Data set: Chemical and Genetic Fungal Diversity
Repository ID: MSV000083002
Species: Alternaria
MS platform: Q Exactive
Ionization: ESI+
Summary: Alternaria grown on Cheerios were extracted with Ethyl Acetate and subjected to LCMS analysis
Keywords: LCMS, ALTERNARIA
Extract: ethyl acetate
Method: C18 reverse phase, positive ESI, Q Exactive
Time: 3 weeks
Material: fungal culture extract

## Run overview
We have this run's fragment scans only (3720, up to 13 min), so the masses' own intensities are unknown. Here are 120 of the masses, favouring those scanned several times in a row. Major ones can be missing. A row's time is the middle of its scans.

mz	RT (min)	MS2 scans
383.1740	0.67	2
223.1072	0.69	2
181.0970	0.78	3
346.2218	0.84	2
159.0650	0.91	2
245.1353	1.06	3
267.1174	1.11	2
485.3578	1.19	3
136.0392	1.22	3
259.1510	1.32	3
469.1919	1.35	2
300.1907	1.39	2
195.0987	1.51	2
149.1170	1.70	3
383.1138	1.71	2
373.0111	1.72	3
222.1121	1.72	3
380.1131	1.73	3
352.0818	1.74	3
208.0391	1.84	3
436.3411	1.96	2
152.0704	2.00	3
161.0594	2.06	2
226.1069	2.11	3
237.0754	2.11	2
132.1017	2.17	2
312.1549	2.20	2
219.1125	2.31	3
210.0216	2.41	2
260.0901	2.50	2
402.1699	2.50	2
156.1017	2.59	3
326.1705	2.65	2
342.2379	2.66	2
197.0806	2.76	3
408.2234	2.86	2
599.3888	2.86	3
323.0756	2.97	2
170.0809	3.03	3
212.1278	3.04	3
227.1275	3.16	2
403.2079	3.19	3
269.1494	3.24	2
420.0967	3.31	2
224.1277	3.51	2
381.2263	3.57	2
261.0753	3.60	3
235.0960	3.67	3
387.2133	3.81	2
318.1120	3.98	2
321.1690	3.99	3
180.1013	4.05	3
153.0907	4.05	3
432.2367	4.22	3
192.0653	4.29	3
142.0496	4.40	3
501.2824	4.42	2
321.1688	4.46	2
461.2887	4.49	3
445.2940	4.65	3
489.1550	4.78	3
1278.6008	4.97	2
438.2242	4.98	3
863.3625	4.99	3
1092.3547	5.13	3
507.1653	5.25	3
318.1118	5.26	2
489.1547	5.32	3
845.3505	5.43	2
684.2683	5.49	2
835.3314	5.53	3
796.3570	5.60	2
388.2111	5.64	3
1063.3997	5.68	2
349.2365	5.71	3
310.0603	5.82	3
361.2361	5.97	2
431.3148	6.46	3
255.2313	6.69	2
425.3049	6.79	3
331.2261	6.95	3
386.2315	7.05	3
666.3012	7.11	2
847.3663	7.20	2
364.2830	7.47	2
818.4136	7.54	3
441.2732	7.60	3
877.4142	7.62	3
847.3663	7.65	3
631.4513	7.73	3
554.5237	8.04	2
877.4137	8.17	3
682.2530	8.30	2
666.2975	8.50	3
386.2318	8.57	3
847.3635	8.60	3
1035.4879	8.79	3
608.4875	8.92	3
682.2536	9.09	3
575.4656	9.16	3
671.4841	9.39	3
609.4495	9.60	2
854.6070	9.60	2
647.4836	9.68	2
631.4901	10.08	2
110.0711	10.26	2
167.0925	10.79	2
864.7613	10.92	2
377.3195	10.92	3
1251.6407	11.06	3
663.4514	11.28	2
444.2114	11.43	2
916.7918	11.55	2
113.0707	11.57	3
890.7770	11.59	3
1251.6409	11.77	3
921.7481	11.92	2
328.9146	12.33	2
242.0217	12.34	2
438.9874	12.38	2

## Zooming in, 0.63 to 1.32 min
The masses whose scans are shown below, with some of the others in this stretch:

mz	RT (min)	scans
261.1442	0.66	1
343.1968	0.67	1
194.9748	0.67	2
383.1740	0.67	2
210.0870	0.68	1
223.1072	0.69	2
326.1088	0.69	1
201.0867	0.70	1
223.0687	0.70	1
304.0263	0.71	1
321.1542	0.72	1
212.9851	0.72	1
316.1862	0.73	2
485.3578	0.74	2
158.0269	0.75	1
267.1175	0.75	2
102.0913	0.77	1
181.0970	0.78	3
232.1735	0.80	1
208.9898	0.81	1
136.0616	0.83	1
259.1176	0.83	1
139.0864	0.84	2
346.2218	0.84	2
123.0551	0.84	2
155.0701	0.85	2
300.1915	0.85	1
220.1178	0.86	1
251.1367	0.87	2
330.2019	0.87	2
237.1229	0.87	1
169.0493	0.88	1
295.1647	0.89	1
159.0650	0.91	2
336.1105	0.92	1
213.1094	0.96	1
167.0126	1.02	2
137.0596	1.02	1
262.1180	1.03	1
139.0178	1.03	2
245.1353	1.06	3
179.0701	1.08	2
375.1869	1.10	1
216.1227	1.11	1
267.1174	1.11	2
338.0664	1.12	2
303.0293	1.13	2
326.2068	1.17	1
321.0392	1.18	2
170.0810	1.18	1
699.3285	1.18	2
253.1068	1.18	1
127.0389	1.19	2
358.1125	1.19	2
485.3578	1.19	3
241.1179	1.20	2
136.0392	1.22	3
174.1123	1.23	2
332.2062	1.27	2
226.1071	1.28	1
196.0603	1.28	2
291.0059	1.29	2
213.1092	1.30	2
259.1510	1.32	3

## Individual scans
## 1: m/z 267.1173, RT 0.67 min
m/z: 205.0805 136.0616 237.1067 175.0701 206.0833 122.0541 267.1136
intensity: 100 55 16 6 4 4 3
C8H16N6NaO3+; most likely C8H16N6O3 as [M+Na]+. No structure assigned.
Chance of each structure for C8H16N6O3 [M+Na]+: COCN(COC)c1nc(N)nc(NCO)n1: 0.47; COCNc1nc(NCO)nc(NCOC)n1: 0.10; COCNc1nc(N)nc(N(CO)COC)n1: 0.05; not listed: 0.38
Annotated peaks: m/z 136.0616 C5H6N5+; m/z 205.0805 C6H10N6NaO+ (loss of C2H6O2); m/z 237.1067 C7H14N6NaO2+ (loss of CH2O)

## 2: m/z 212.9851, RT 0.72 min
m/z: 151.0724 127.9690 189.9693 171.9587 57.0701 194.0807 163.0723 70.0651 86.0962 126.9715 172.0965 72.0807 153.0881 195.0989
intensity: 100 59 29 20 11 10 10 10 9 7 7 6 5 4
Not annotated.

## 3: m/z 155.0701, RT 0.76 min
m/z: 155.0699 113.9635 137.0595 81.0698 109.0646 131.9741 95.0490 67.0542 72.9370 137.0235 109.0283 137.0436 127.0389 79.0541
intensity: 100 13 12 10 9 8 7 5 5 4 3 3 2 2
Neutral losses: H2O to 137.0595, CH2O2 to 109.0646, C2H4O2 to 95.0490, C2H2O3 to 81.0698. By mass alone: 127.0389 C6H7O3+, 109.0646 C7H9O+, 109.0283 C6H5O2+, 95.0490 C6H7O+, 81.0698 C6H9+, 79.0541 C6H7+, 67.0542 C5H7+.

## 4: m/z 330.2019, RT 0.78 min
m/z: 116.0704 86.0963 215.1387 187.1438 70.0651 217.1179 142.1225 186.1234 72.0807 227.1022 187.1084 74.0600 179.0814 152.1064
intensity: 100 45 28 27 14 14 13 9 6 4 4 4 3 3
[M+H]+ of C15H27N3O5; a weak lead is Ile-Thr-Pro, CCC(C)C(N)C(=O)NC(C(=O)N1CCCC1C(=O)O)C(C)O or something close to it. Likely class: Carboxylic acids and derivatives.
Chance of each structure for C15H27N3O5 [M+H]+: Ile-Thr-Pro, CCC(C)C(N)C(=O)NC(C(=O)N1CCCC1C(=O)O)C(C)O: 0.25; Leu-Thr-Pro, CC(C)CC(N)C(=O)NC(C(=O)N1CCCC1C(=O)O)C(C)O: 0.13; not listed: 0.62
Annotated peaks: m/z 70.0651 C4H8N+; m/z 72.0807 C4H10N+; m/z 74.0600 C3H8NO+; m/z 86.0963 C5H12N+; m/z 116.0704 C5H10NO2+; m/z 142.1225 C8H16NO+ (loss of C7H12N2O4); m/z 186.1234 C8H16N3O2+ (loss of C7H12O3); m/z 187.1438 C9H19N2O2+ (loss of C6H9NO3); m/z 215.1387 C10H19N2O3+ (loss of C5H9NO2); m/z 217.1179 C9H17N2O4+ (loss of C6H11NO); m/z 227.1022 C10H15N2O4+ (loss of C5H13NO)

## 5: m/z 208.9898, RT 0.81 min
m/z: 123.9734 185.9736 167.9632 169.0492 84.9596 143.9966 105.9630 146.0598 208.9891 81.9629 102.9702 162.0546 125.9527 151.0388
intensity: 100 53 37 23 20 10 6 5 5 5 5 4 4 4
Reads as calcium adduct ion (CaC3H9N2O4S+).

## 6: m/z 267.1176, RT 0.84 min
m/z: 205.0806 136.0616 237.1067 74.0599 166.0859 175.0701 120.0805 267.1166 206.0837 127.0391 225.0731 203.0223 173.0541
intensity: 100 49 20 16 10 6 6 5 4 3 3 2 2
C8H16N6NaO3+; most likely C8H16N6O3 as [M+Na]+. No structure assigned.
Chance of each structure for C8H16N6O3 [M+Na]+: COCN(COC)c1nc(N)nc(NCO)n1: 0.47; COCNc1nc(NCO)nc(NCOC)n1: 0.10; COCNc1nc(N)nc(N(CO)COC)n1: 0.05; not listed: 0.38
Annotated peaks: m/z 74.0599 C3H8NO+ (loss of C5H8N5NaO2); m/z 136.0616 C5H6N5+; m/z 205.0806 C6H10N6NaO+ (loss of C2H6O2); m/z 237.1067 C7H14N6NaO2+ (loss of CH2O); m/z 267.1166 C8H16N6NaO3+ precursor

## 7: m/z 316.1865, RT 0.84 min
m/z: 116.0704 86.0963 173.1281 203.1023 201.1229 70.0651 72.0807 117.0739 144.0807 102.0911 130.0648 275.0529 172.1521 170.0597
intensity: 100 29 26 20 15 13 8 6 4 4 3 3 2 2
C14H26N3O5+; most likely C14H25N3O5 as [M+H]+. No structure assigned. Likely class: Carboxylic acids and derivatives.
Chance of each structure for C14H25N3O5 [M+H]+: Ser-Ile-Pro, CCC(C)C(NC(=O)C(N)CO)C(=O)N1CCCC1C(=O)O: 0.22; Ser-Leu-Pro, CC(C)CC(NC(=O)C(N)CO)C(=O)N1CCCC1C(=O)O: 0.17; not listed: 0.61
Annotated peaks: m/z 70.0651 C4H8N+; m/z 72.0807 C4H10N+; m/z 86.0963 C5H12N+; m/z 116.0704 C5H10NO2+; m/z 173.1281 C8H17N2O2+ (loss of C6H9NO3); m/z 201.1229 C9H17N2O3+ (loss of C5H9NO2); m/z 203.1023 C8H15N2O4+ (loss of C6H11NO)

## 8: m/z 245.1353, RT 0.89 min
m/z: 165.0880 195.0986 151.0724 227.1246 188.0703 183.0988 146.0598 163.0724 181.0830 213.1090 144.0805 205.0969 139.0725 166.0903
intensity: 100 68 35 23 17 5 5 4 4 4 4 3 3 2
Ion formula probably C8H17N6O3+.
Annotated peaks: m/z 163.0724 C6H7N6+; m/z 165.0880 C6H9N6+; m/z 181.0830 C6H9N6O+; m/z 183.0988 C6H11N6O+ (loss of C2H6O2); m/z 195.0986 C7H11N6O+; m/z 213.1090 C7H13N6O2+ (loss of CH4O); m/z 227.1246 C8H15N6O2+ (loss of H2O)

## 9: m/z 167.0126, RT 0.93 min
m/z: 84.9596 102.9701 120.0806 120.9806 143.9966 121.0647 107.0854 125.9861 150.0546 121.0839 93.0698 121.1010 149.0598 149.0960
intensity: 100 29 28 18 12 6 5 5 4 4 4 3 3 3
Reads as calcium adduct ion (CaC5H7N2O2+). This scan alone may not settle the call.

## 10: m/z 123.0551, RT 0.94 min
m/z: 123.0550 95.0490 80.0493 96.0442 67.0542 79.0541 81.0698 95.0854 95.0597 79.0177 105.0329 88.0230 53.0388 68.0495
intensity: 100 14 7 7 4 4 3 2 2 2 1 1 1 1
Ion formula C6H7N2O+; adduct and structure open.

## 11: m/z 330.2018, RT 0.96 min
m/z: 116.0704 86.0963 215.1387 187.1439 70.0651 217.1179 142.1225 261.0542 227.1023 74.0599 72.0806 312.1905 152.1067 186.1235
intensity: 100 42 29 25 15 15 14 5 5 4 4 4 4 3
[M+H]+ of C15H27N3O5; a weak lead is Ile-Thr-Pro, CCC(C)C(N)C(=O)NC(C(=O)N1CCCC1C(=O)O)C(C)O or something close to it. Likely class: Carboxylic acids and derivatives.
Chance of each structure for C15H27N3O5 [M+H]+: Ile-Thr-Pro, CCC(C)C(N)C(=O)NC(C(=O)N1CCCC1C(=O)O)C(C)O: 0.25; Leu-Thr-Pro, CC(C)CC(N)C(=O)NC(C(=O)N1CCCC1C(=O)O)C(C)O: 0.13; not listed: 0.62
Annotated peaks: m/z 70.0651 C4H8N+; m/z 74.0599 C3H8NO+; m/z 86.0963 C5H12N+; m/z 116.0704 C5H10NO2+; m/z 142.1225 C8H16NO+ (loss of C7H12N2O4); m/z 187.1439 C9H19N2O2+ (loss of C6H9NO3); m/z 215.1387 C10H19N2O3+ (loss of C5H9NO2); m/z 217.1179 C9H17N2O4+ (loss of C6H11NO); m/z 227.1023 C10H15N2O4+ (loss of C5H13NO)

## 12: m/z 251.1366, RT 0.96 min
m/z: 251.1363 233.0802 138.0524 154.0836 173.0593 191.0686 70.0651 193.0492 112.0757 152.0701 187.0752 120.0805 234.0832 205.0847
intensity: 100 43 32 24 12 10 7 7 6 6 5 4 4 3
C11H20N2NaO3+; most likely C11H20N2O3 as [M+Na]+. No structure assigned. Likely class: Carboxylic acids and derivatives. This ion alone may not settle the call.
Annotated peaks: m/z 70.0651 C4H8N+ (loss of C7H12NNaO3); m/z 112.0757 C6H10NO+ (loss of C5H10NNaO2); m/z 120.0805 C8H10N+; m/z 138.0524 C5H9NNaO2+ (loss of C6H11NO); m/z 152.0701 C8H10NO2+; m/z 154.0836 C6H13NNaO2+ (loss of C5H7NO); m/z 251.1363 C11H20N2NaO3+ precursor

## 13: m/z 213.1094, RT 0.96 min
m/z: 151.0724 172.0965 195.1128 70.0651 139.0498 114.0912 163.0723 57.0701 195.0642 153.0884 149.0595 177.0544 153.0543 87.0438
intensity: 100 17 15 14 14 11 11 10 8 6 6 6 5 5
Formula candidates: C7H13N6O2+, score 0.53. The first would be C7H12N6O2 as [M+H]+. If C7H13N6O2+: assigned ions: 163.0723 C6H7N6+, 70.0651 C4H8N+.

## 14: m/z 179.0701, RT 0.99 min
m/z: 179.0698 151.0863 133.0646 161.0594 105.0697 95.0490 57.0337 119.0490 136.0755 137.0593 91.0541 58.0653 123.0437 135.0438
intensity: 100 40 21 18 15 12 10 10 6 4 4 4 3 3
C10H11O3+; most likely C10H10O3 as [M+H]+. No structure assigned.
Chance of each structure for C10H10O3 [M+H]+: Trichopyranone A, CCC(=O)C=Cc1cccc(=O)o1: 0.05; 4-(2,5-dihydroxyphenyl)but-3-en-2-one, CC(=O)C=Cc1cc(O)ccc1O: 0.04; 4-(2,3-dihydroxyphenyl)but-3-en-2-one, CC(=O)C=Cc1cccc(O)c1O: 0.03; not listed: 0.88
Annotated peaks: m/z 57.0337 C3H5O+ (loss of C7H6O2); m/z 91.0541 C7H7+ (loss of C3H4O3); m/z 95.0490 C6H7O+ (loss of C4H4O2); m/z 105.0697 C8H9+ (loss of C2H2O3); m/z 119.0490 C8H7O+ (loss of C2H4O2); m/z 123.0437 C7H7O2+ (loss of C3H4O); m/z 133.0646 C9H9O+ (loss of CH2O2); m/z 135.0438 C8H7O2+ (loss of C2H4O); m/z 137.0593 C8H9O2+ (loss of C2H2O); m/z 161.0594 C10H9O2+ (loss of H2O); m/z 179.0698 C10H11O3+ precursor

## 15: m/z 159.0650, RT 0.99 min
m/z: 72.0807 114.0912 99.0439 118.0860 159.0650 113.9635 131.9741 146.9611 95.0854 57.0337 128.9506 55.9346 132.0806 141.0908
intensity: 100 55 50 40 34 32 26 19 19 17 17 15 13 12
C7H11O4+; most likely C7H10O4 as [M+H]+. No structure assigned. Some main peaks are unassigned, so the spectrum may be mixed.

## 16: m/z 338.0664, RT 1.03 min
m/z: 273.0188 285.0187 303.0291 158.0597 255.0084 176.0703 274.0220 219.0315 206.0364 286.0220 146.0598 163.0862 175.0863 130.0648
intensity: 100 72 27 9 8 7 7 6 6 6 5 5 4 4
C12H18Cl2N3O4+; most likely C12H14Cl2N2O4 as [M+NH4]+. No structure assigned.
Chance of each structure for C12H14Cl2N2O4 [M+NH4]+: NC(=O)c1ccc(C(O)C(CO)NC(=O)C(Cl)Cl)cc1: 0.18; O=CNc1ccc(C(O)C(CO)NC(=O)C(Cl)Cl)cc1 (in silico): 0.12; not listed: 0.70
Annotated peaks: m/z 146.0598 C9H8NO+; m/z 158.0597 C10H8NO+; m/z 163.0862 C9H11N2O+ (loss of C3H7Cl2NO3); m/z 175.0863 C10H11N2O+; m/z 176.0703 C10H10NO2+; m/z 206.0364 C11H9ClNO+; m/z 219.0315 C11H8ClN2O+; m/z 255.0084 C11H9Cl2N2O+; m/z 273.0188 C11H11Cl2N2O2+; m/z 285.0187 C12H11Cl2N2O2+ (loss of 2 H2O + NH3); m/z 303.0291 C12H13Cl2N2O3+ (loss of H2O + NH3)

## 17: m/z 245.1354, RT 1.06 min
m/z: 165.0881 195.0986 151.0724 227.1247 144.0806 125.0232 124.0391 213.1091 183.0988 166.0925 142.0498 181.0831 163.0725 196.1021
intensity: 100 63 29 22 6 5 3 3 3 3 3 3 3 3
Ion formula probably C8H17N6O3+.
Annotated peaks: m/z 165.0881 C6H9N6+; m/z 195.0986 C7H11N6O+; m/z 227.1247 C8H15N6O2+ (loss of H2O)

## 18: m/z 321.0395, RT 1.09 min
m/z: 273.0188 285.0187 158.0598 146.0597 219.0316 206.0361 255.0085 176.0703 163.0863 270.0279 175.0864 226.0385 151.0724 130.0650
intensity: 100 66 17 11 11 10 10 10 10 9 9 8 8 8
[M+H]+ of C12H14Cl2N2O4; a weak lead is NC(=O)c1ccc(C(O)C(CO)NC(=O)C(Cl)Cl)cc1 or something close to it.
Chance of each structure for C12H14Cl2N2O4 [M+H]+: NC(=O)c1ccc(C(O)C(CO)NC(=O)C(Cl)Cl)cc1: 0.36; O=CNc1ccc(C(O)C(CO)NC(=O)C(Cl)Cl)cc1 (in silico): 0.03; not listed: 0.61
Annotated peaks: m/z 130.0650 C9H8N+ (loss of C3H7Cl2NO4); m/z 146.0597 C9H8NO+ (loss of C3H7Cl2NO3); m/z 158.0598 C10H8NO+; m/z 163.0863 C9H11N2O+ (loss of C3H4Cl2O3); m/z 175.0864 C10H11N2O+ (loss of C2H4Cl2O3); m/z 176.0703 C10H10NO2+ (loss of C2H5Cl2NO2); m/z 206.0361 C11H9ClNO+; m/z 219.0316 C11H8ClN2O+; m/z 255.0085 C11H9Cl2N2O+; m/z 273.0188 C11H11Cl2N2O2+ (loss of CH4O2); m/z 285.0187 C12H11Cl2N2O2+ (loss of 2 H2O)

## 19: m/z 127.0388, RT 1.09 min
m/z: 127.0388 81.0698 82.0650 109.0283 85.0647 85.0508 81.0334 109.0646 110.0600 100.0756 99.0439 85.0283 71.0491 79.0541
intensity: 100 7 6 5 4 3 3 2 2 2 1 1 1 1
Ion formula C6H7O3+; adduct and structure open.

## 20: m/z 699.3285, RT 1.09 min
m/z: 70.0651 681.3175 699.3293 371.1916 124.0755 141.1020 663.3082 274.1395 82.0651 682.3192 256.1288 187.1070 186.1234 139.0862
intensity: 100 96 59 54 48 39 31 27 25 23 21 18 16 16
Neutral losses: H2O to 681.3175, 2 H2O to 663.3082. By mass alone: 141.1020 C7H13N2O+, 139.0862 C7H11N2O+, 124.0755 C7H10NO+, 82.0651 C5H8N+, 70.0651 C4H8N+. Commonly read as 70.0651 (proline immonium), though other structures fit. Formula candidates: C28H51N4O16+, score 0.32.

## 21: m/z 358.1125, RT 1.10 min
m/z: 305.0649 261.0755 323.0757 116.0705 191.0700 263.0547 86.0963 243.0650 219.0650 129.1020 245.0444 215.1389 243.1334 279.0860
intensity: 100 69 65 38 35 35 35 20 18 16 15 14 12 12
Ion formula C15H20NO9+; adduct and structure open.
Annotated peaks: m/z 191.0700 C11H11O3+ (loss of C4H9NO6); m/z 219.0650 C12H11O4+ (loss of C3H9NO5); m/z 243.0650 C14H11O4+; m/z 245.0444 C13H9O5+; m/z 261.0755 C14H13O5+; m/z 263.0547 C13H11O6+; m/z 279.0860 C14H15O6+ (loss of CH5NO3); m/z 305.0649 C15H13O7+ (loss of 2 H2O + NH3); m/z 323.0757 C15H15O8+ (loss of H2O + NH3)

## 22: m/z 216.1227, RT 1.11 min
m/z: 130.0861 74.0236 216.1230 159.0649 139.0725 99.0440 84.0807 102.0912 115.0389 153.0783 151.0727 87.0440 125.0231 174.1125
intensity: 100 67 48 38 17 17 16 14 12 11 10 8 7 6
Ion formula C10H18NO4+; adduct and structure open.
Annotated peaks: m/z 74.0236 C2H4NO2+ (loss of C8H14O2); m/z 84.0807 C5H10N+ (loss of C5H8O4); m/z 87.0440 C4H7O2+ (loss of C6H11NO2); m/z 99.0440 C5H7O2+ (loss of C5H11NO2); m/z 102.0912 C5H12NO+ (loss of C5H6O3); m/z 115.0389 C5H7O3+ (loss of C5H11NO); m/z 130.0861 C6H12NO2+ (loss of C4H6O2); m/z 153.0783 C8H11NO2+•; m/z 159.0649 C7H11O4+ (loss of C3H7N); m/z 174.1125 C8H16NO3+ (loss of C2H2O); m/z 216.1230 C10H18NO4+ precursor

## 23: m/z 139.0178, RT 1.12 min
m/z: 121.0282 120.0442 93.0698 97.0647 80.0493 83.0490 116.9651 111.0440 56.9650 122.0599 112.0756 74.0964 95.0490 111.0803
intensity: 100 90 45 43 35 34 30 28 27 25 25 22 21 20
No confident match or formula.

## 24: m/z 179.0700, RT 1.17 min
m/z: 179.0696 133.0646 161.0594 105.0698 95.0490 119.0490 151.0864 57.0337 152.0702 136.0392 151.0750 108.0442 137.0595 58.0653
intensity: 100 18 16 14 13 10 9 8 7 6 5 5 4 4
C10H11O3+; most likely C10H10O3 as [M+H]+. No structure assigned.
Annotated peaks: m/z 57.0337 C3H5O+ (loss of C7H6O2); m/z 95.0490 C6H7O+ (loss of C4H4O2); m/z 105.0698 C8H9+ (loss of C2H2O3); m/z 119.0490 C8H7O+ (loss of C2H4O2); m/z 133.0646 C9H9O+ (loss of CH2O2); m/z 137.0595 C8H9O2+ (loss of C2H2O); m/z 151.0750 C9H11O2+ (loss of CO); m/z 161.0594 C10H9O2+ (loss of H2O); m/z 179.0696 C10H11O3+ precursor

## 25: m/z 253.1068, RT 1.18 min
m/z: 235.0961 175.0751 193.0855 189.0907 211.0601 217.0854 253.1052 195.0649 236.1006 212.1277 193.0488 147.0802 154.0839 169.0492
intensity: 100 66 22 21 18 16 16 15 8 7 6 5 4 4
C13H17O5+; most likely C13H16O5 as [M+H]+. No structure assigned.
Annotated peaks: m/z 147.0802 C10H11O+ (loss of C3H6O4); m/z 175.0751 C11H11O2+ (loss of C2H6O3); m/z 189.0907 C12H13O2+ (loss of CH2O2 + H2O); m/z 193.0488 C10H9O4+ (loss of C3H8O); m/z 193.0855 C11H13O3+ (loss of C2H4O2); m/z 195.0649 C10H11O4+ (loss of C3H6O); m/z 211.0601 C10H11O5+ (loss of C3H6); m/z 217.0854 C13H13O3+ (loss of 2 H2O); m/z 235.0961 C13H15O4+ (loss of H2O); m/z 253.1052 C13H17O5+ precursor

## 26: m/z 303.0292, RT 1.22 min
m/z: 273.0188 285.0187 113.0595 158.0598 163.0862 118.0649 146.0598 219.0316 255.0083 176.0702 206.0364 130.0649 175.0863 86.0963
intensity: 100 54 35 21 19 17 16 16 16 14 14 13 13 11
Comes out with scan 16, and together they fit one molecule, C12H14Cl2N2O4, as [M+NH4]+ there and [M+H-H2O]+ here. So this ion is probably C12H13Cl2N2O3+.
Annotated peaks: m/z 113.0595 C6H9O2+ (loss of C6H4Cl2N2O); m/z 118.0649 C8H8N+ (loss of C4H5Cl2NO3); m/z 130.0649 C9H8N+ (loss of C3H5Cl2NO3); m/z 146.0598 C9H8NO+ (loss of C3H5Cl2NO2); m/z 158.0598 C10H8NO+ (loss of C2H5Cl2NO2); m/z 163.0862 C9H11N2O+ (loss of C3H2Cl2O2); m/z 175.0863 C10H11N2O+ (loss of C2H2Cl2O2); m/z 176.0702 C10H10NO2+ (loss of C2H3Cl2NO); m/z 206.0364 C11H9ClNO+ (loss of CH4ClNO2); m/z 219.0316 C11H8ClN2O+; m/z 255.0083 C11H9Cl2N2O+ (loss of CH4O2); m/z 273.0188 C11H11Cl2N2O2+ (loss of CH2O); m/z 285.0187 C12H11Cl2N2O2+ (loss of H2O)

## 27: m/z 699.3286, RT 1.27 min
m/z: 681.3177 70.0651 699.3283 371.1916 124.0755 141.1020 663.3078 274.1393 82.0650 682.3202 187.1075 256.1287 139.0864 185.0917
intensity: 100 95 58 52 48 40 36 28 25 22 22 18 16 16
Neutral losses: H2O to 681.3177, 2 H2O to 663.3078. By mass alone: 141.1020 C7H13N2O+, 139.0864 C7H11N2O+, 124.0755 C7H10NO+, 82.0650 C5H8N+, 70.0651 C4H8N+. Commonly read as 70.0651 (proline immonium), though other structures fit. Formula candidates: C28H51N4O16+, score 0.32.

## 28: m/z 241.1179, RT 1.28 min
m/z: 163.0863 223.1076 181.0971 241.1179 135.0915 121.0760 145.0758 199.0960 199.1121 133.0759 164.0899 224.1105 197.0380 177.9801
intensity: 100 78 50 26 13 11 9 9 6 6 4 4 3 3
C11H17N2O4+; most likely C11H16N2O4 as [M+H]+. No structure assigned.
Annotated peaks: m/z 121.0760 C7H9N2+ (loss of C4H8O4); m/z 133.0759 C8H9N2+ (loss of C3H8O4); m/z 135.0915 C8H11N2+ (loss of C3H6O4); m/z 145.0758 C9H9N2+; m/z 163.0863 C9H11N2O+ (loss of C2H6O3); m/z 181.0971 C9H13N2O2+ (loss of C2H4O2); m/z 199.0960 C10H15O4+ (loss of CH2N2); m/z 223.1076 C11H15N2O3+ (loss of H2O); m/z 241.1179 C11H17N2O4+ precursor

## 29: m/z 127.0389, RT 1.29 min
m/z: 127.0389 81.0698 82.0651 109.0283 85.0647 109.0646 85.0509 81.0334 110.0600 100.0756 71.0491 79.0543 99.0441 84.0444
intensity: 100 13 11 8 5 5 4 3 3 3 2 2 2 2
Ion formula C6H7O3+; adduct and structure open.

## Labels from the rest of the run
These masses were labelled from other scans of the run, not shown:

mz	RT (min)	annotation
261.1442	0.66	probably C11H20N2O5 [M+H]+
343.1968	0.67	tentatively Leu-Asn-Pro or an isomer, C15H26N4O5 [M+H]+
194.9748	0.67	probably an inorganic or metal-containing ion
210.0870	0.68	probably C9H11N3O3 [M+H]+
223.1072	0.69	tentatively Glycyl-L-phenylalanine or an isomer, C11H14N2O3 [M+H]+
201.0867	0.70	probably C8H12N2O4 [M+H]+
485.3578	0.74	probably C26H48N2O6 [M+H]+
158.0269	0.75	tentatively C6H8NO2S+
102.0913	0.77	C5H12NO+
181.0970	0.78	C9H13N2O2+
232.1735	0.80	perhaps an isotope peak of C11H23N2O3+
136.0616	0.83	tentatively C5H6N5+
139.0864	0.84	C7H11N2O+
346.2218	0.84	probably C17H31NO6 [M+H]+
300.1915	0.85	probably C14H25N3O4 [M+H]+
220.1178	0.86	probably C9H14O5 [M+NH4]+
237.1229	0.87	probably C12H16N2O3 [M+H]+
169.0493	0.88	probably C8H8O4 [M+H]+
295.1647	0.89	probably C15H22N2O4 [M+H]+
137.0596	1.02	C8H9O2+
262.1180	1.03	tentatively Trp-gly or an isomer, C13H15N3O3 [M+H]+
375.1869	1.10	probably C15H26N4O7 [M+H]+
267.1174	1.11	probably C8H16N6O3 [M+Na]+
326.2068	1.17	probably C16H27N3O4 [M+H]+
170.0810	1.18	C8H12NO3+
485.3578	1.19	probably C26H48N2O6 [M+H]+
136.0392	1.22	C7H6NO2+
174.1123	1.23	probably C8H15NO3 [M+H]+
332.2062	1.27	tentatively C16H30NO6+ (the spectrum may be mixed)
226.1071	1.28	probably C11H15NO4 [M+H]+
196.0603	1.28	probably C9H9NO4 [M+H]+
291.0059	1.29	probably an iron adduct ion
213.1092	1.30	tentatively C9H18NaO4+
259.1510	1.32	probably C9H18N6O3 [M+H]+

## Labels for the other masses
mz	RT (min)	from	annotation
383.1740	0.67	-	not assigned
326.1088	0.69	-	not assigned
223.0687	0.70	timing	probably [M+Na]+ of the molecule that gives 201.0867 (C8H12N2O4)
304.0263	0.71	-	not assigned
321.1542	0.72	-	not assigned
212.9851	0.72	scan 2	not assigned
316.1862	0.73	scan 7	probably C14H25N3O5 [M+H]+
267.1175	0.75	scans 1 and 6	probably C8H16N6O3 [M+Na]+
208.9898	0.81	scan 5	probably a calcium adduct ion
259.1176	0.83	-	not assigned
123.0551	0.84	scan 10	probably C6H7N2O+
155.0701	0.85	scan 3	not assigned
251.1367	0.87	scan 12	probably C11H20N2O3 [M+Na]+
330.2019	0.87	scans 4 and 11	tentatively Ile-Thr-Pro or an isomer, C15H27N3O5 [M+H]+
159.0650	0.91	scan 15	probably C7H10O4 [M+H]+ (the spectrum may be mixed)
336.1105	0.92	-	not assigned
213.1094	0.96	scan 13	not assigned
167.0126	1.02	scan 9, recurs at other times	probably a calcium adduct ion (perhaps background, or a peak's tail)
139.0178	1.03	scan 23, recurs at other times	not assigned (perhaps background, or a peak's tail)
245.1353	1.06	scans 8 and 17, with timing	probably [M+H]+ of the molecule that gives 267.1174 (C8H16N6O3)
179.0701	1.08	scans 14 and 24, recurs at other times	probably C10H10O3 [M+H]+ (perhaps background, or a peak's tail)
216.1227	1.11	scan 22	C10H18NO4+
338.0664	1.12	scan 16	probably C12H14Cl2N2O4 [M+NH4]+
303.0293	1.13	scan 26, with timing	probably [M+H-H2O]+ of the molecule that gives 338.0664 (C12H14Cl2N2O4)
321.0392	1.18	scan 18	tentatively NC(=O)c1ccc(C(O)C(CO)NC(=O)C(Cl)Cl)cc1 or an isomer, C12H14Cl2N2O4 [M+H]+
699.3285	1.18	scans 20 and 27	not assigned
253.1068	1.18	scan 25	probably C13H16O5 [M+H]+
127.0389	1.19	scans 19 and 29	probably C6H7O3+
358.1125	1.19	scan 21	C15H20NO9+
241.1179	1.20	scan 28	probably C11H16N2O4 [M+H]+

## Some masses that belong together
- At 0.70 min, 2 masses probably come from one molecule, C8H12N2O4: 201.0867 [M+H]+ and 223.0687 [M+Na]+.
- At 1.11 min, 2 masses probably come from one molecule, C8H16N6O3: 267.1174 [M+Na]+ and 245.1353 [M+H]+.
- At 1.12 min, 2 masses probably come from one molecule, C12H14Cl2N2O4: 338.0664 [M+NH4]+ and 303.0293 [M+H-H2O]+.